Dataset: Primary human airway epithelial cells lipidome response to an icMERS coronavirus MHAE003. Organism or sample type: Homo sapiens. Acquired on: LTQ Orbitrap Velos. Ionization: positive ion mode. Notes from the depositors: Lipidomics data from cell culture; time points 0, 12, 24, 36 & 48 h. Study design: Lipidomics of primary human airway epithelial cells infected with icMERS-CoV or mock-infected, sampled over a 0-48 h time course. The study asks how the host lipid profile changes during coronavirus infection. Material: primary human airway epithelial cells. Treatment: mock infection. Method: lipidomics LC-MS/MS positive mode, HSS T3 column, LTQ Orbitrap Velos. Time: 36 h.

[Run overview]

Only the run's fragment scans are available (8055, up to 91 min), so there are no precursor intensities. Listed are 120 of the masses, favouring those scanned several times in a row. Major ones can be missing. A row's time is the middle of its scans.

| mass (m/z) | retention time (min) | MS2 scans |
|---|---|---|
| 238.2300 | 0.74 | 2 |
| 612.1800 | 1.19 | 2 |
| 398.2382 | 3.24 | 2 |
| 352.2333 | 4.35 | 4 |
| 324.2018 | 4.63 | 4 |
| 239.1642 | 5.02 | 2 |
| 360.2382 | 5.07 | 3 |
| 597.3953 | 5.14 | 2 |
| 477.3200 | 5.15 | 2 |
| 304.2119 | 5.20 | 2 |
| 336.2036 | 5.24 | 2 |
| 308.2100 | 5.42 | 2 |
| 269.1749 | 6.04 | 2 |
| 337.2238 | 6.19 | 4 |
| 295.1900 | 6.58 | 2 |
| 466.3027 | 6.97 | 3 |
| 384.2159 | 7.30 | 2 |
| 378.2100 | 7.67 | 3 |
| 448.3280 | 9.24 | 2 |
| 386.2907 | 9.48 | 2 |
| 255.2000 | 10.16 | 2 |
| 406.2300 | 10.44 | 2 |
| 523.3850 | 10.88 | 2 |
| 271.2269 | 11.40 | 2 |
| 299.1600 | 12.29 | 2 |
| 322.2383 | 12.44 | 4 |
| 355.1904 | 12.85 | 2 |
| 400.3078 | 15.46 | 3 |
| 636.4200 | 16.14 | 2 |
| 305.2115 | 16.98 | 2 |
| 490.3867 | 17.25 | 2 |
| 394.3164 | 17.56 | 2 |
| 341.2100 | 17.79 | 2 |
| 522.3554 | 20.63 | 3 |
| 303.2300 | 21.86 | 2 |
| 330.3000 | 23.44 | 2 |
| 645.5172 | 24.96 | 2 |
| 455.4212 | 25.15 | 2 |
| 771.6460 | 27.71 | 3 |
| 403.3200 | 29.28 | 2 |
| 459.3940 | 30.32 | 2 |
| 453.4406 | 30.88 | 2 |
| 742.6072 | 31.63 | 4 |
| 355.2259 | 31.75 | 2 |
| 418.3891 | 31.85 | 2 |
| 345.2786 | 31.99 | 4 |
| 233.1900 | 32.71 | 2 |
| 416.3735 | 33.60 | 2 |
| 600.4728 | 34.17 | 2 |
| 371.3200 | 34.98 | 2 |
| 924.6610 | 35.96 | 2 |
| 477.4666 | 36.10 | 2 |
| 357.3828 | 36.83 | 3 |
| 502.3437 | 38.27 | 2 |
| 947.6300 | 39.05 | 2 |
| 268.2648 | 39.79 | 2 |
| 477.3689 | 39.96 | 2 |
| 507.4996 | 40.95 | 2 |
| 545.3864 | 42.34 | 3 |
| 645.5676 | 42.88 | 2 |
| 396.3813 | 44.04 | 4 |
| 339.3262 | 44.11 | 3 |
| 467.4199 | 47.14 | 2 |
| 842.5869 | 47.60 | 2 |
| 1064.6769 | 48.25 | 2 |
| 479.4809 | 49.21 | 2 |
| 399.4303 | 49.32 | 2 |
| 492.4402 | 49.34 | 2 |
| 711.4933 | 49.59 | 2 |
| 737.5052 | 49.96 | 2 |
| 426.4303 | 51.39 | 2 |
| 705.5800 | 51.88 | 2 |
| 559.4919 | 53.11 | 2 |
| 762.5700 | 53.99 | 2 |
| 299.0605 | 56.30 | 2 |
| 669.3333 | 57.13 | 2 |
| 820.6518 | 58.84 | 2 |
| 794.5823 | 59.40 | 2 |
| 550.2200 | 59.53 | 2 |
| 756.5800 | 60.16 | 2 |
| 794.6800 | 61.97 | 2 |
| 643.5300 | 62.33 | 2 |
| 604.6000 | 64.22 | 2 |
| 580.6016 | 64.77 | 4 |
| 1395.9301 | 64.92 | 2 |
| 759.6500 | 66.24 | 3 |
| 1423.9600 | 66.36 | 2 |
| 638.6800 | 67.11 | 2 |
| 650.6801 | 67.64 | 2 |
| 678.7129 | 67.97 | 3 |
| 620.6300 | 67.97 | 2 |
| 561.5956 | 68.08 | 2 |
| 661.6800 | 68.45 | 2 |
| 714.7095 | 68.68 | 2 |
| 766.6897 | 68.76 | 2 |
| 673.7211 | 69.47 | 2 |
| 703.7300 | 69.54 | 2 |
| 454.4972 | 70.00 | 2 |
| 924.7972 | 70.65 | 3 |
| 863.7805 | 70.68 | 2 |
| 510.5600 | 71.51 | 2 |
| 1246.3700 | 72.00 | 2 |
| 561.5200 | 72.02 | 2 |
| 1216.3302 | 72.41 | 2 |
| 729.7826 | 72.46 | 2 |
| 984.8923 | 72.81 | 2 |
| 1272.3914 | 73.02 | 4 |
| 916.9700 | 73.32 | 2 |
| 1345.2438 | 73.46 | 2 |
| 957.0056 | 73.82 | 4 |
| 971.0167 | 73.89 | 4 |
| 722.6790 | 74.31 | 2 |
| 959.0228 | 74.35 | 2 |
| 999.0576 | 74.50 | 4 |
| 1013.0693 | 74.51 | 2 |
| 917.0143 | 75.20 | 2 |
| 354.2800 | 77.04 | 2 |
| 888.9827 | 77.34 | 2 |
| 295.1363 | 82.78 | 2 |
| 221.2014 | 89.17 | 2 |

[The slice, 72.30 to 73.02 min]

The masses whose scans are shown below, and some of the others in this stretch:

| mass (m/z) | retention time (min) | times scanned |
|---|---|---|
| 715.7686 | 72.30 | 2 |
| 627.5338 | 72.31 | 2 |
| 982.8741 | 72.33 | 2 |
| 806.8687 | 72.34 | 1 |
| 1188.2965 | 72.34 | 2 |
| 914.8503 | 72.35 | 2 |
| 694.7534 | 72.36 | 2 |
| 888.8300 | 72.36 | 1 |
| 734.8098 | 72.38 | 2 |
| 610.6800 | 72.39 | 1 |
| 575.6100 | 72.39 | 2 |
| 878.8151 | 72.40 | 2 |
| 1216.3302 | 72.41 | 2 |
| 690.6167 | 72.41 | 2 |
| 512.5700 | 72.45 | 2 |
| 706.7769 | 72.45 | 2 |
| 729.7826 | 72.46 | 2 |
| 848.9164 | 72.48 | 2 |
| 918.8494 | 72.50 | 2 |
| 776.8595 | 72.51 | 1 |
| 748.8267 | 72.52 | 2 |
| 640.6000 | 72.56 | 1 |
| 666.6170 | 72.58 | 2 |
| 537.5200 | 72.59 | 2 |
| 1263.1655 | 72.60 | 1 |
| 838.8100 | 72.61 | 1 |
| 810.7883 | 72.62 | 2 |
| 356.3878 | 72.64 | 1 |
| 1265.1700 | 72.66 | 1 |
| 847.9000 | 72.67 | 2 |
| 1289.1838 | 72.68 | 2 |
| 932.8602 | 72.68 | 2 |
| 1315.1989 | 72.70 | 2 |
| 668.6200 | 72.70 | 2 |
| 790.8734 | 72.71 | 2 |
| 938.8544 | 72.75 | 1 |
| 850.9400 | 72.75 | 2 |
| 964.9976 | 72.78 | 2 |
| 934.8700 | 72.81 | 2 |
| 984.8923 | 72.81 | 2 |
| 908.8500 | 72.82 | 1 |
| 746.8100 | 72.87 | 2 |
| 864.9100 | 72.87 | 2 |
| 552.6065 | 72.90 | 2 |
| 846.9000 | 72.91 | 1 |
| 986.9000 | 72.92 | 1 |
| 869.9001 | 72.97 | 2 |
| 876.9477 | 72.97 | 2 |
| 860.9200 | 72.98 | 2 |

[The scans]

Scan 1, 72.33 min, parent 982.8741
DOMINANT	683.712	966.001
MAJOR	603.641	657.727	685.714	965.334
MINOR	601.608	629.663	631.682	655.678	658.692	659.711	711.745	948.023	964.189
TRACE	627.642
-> Tentative composition C63H116NO6+. This scan alone may not settle the call.

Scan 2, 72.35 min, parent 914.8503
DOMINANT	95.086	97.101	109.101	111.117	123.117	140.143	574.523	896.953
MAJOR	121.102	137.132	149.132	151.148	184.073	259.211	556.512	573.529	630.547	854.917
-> Low-mass fragments fit 151.148 C11H19+, 140.143 C9H18N+, 137.132 C10H17+, 123.117 C9H15+, 121.102 C9H13+, 111.117 C8H15+, 109.101 C8H13+, 97.101 C7H13+, 95.086 C7H11+.

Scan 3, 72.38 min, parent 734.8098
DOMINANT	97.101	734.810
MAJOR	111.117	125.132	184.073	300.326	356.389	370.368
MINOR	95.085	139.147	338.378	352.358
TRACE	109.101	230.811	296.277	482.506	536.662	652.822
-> Tentative formulas, best first: C50H104NO+, score 0.54. Under C50H104NO+: fragment formulas: 356.389 C23H50NO+, 338.378 C23H48N+, 300.326 C19H42NO+, 139.147 C10H19+, 125.132 C9H17+, 111.117 C8H15+, 109.101 C8H13+, 97.101 C7H13+, 95.085 C7H11+.

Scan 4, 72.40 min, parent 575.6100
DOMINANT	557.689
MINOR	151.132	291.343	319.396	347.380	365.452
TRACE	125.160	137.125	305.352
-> The ion is C40H79O+. This scan alone may not settle the call. Some main peaks are unassigned, so the spectrum may be mixed.

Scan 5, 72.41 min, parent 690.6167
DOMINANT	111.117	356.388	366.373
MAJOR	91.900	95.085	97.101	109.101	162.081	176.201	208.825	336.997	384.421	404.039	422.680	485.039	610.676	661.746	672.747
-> Tentative composition C47H80NO2+. Estimated probability 0.59.
Assigned peaks: 95.085 C7H11+ | 97.101 C7H13+ | 109.101 C8H13+ | 111.117 C8H15+ | 356.388 C23H50NO+ | 366.373 C24H48NO+ | 384.421 C25H54NO+

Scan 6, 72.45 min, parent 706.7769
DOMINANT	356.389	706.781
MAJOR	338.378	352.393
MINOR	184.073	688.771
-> Tentative formulas, best first: C48H100NO+, score 0.63. Under C48H100NO+: assigned ions: 688.771 C48H98N+, 356.389 C23H50NO+, 352.393 C24H50N+, 338.378 C23H48N+.

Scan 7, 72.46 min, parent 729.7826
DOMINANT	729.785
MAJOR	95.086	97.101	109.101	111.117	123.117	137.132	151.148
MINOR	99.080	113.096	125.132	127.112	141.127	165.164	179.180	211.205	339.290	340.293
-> Tentative formulas, best first: C51H101O+, score 0.63. The first would be C51H100O as [M+H]+. Under C51H101O+: assigned product ions: 211.205 C14H27O+, 179.180 C13H23+, 165.164 C12H21+, 151.148 C11H19+, 141.127 C9H17O+, 137.132 C10H17+, 127.112 C8H15O+, 125.132 C9H17+, 123.117 C9H15+, 113.096 C7H13O+, 111.117 C8H15+, 109.101 C8H13+, 99.080 C6H11O+, 97.101 C7H13+, 95.086 C7H11+.

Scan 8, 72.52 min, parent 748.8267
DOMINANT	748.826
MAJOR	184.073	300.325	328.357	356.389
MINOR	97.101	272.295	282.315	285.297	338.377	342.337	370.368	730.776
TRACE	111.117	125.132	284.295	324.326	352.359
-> Low-mass fragments fit 125.132 C9H17+, 111.117 C8H15+, 97.101 C7H13+.

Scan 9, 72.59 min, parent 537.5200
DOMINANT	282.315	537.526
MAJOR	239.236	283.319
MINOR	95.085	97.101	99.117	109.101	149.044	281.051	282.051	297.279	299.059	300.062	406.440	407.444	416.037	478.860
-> Low-mass fragments fit 109.101 C8H13+, 99.117 C7H15+, 97.101 C7H13+, 95.085 C7H11+.

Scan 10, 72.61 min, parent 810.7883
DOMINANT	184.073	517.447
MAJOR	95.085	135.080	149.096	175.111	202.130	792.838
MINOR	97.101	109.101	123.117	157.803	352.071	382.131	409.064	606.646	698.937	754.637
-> Low-mass fragments fit 123.117 C9H15+, 109.101 C8H13+, 97.101 C7H13+, 95.085 C7H11+.

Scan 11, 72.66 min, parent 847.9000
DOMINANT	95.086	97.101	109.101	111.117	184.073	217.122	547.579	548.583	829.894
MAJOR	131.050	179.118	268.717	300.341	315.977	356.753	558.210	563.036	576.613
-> Mass differences fit H2O to 829.894. Low-mass fragments fit 111.117 C8H15+, 109.101 C8H13+, 97.101 C7H13+, 95.086 C7H11+.

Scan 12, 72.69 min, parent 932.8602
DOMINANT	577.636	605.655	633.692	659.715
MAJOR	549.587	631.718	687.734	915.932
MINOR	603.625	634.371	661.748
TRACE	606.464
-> Tentative composition C59H114NO6+. Estimated probability 0.61.
Assigned peaks: 605.655 C42H85O+ | 633.692 C44H89O+ | 687.734 C48H95O+

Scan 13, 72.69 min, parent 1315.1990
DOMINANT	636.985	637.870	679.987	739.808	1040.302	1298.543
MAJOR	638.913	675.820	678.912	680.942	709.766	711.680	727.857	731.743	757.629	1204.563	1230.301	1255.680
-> Tentative composition C90H156NO4+. This ion alone may not settle the call. Some main peaks are unassigned, so the spectrum may be mixed.

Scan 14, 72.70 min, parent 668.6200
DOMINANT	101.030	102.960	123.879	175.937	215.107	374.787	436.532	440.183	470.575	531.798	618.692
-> Tentative composition C41H82NO5+. This scan alone may not settle the call.

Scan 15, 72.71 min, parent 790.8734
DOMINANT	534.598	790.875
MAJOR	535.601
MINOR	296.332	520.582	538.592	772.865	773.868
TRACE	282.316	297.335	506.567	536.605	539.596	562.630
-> Tentatively N,N-dioctadecyloctadecan-1-amine oxide, CCCCCCCCCCCCCCCCCC[N+]([O-])(CCCCCCCCCCCCCCCCCC)CCCCCCCCCCCCCCCCCC or a related isomer (C54H111NO, [M+H]+). Estimated probability 0.60.
Assigned peaks: 296.332 C20H42N+ | 506.567 C35H72N+ | 520.582 C36H74N+ | 534.598 C37H76N+ | 538.592 C36H76NO+ | 562.630 C39H80N+ | 772.865 C54H110N+ (H2O lost) | 790.875 C54H112NO+ (precursor)

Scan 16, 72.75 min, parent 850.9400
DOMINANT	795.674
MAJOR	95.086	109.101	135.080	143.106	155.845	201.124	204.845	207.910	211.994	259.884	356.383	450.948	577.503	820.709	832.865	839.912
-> Low-mass fragments fit 109.101 C8H13+, 95.086 C7H11+.

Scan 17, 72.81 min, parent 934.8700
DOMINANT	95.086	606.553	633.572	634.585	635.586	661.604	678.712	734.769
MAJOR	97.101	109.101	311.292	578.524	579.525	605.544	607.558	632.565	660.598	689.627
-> Tentative composition C59H114NO6+. The selected precursor is its M+2 isotope peak. Estimated probability 0.74.

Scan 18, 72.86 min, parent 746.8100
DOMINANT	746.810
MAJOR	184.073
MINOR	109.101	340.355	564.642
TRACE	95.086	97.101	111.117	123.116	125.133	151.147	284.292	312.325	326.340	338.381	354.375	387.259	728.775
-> Low-mass fragments fit 125.133 C9H17+, 123.116 C9H15+, 111.117 C8H15+, 109.101 C8H13+, 97.101 C7H13+, 95.086 C7H11+.

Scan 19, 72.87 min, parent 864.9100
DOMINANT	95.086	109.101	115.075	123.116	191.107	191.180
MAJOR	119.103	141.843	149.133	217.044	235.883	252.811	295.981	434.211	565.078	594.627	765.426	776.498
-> Low-mass fragments fit 149.133 C11H17+, 123.116 C9H15+, 109.101 C8H13+, 95.086 C7H11+.

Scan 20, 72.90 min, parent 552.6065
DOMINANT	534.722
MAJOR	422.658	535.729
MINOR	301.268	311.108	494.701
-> Tentative composition C37H78NO+.

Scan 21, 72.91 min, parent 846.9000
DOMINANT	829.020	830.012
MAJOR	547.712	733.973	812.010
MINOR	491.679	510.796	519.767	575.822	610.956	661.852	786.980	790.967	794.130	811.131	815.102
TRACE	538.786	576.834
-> Tentative composition C57H116NO2+. This scan alone may not settle the call.

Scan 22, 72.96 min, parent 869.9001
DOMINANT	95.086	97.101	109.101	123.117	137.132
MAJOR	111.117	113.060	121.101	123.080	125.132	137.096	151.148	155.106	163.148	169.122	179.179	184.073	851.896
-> Low-mass fragments fit 163.148 C12H19+, 151.148 C11H19+, 137.132 C10H17+, 125.132 C9H17+, 123.117 C9H15+, 121.101 C9H13+, 111.117 C8H15+, 109.101 C8H13+, 97.101 C7H13+, 95.086 C7H11+.

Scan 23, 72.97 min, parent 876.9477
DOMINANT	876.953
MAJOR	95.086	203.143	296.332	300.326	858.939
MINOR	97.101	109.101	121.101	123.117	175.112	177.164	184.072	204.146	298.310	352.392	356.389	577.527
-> Mass differences fit H2O to 858.939. Low-mass fragments fit 123.117 C9H15+, 121.101 C9H13+, 109.101 C8H13+, 97.101 C7H13+, 95.086 C7H11+.

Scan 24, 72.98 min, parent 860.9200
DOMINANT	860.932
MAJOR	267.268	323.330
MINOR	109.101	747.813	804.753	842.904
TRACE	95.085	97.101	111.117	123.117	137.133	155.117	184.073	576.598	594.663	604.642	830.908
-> Low-mass fragments fit 137.133 C10H17+, 123.117 C9H15+, 111.117 C8H15+, 109.101 C8H13+, 97.101 C7H13+, 95.085 C7H11+.

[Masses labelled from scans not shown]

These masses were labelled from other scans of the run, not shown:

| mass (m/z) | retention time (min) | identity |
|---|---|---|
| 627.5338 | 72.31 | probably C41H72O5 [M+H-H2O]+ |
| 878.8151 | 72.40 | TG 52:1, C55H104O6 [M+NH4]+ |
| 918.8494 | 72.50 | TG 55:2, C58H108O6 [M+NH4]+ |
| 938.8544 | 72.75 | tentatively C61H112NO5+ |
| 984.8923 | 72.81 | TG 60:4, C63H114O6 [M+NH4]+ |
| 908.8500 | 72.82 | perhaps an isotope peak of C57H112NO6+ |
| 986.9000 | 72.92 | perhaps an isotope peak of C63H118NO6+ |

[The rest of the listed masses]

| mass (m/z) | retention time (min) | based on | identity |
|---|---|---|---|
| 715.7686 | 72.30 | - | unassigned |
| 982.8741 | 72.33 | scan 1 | tentatively C63H116NO6+ |
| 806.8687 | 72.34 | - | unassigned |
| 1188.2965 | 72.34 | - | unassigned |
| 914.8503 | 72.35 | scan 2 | unassigned |
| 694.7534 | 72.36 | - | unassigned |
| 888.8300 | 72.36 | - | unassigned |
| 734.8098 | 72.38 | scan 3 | unassigned |
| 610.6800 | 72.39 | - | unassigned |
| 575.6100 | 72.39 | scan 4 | probably C40H79O+ (the spectrum may be mixed) |
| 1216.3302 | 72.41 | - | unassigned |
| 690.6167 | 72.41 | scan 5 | tentatively C47H80NO2+ |
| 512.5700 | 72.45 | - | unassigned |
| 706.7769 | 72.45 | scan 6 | unassigned |
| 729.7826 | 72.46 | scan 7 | unassigned |
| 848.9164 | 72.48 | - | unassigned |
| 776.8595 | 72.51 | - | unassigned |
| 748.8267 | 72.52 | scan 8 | unassigned |
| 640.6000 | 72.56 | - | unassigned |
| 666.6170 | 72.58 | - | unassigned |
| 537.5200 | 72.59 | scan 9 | unassigned |
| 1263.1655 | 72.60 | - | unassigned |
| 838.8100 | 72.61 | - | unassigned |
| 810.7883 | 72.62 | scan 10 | unassigned |
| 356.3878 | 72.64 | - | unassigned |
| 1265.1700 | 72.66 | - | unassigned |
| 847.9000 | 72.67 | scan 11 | unassigned |
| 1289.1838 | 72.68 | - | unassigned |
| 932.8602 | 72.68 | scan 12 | tentatively C59H114NO6+ |
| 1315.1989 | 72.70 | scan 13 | tentatively C90H156NO4+ (the spectrum may be mixed) |
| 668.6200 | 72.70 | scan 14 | tentatively C41H82NO5+ |
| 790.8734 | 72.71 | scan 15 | tentatively N,N-dioctadecyloctadecan-1-amine oxide or an isomer, C54H111NO [M+H]+, usually a lab contaminant |
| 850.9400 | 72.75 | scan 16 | unassigned |
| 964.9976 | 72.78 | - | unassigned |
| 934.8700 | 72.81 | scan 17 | perhaps an isotope peak of C59H114NO6+ |
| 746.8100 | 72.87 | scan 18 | unassigned |
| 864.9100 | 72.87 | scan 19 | unassigned |
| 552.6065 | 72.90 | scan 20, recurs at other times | tentatively C37H78NO+ (perhaps background, or a peak's tail) |
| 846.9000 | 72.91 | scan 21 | tentatively C57H116NO2+ |
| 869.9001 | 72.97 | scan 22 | unassigned |
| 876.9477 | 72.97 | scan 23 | unassigned |
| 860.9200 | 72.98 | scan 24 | unassigned |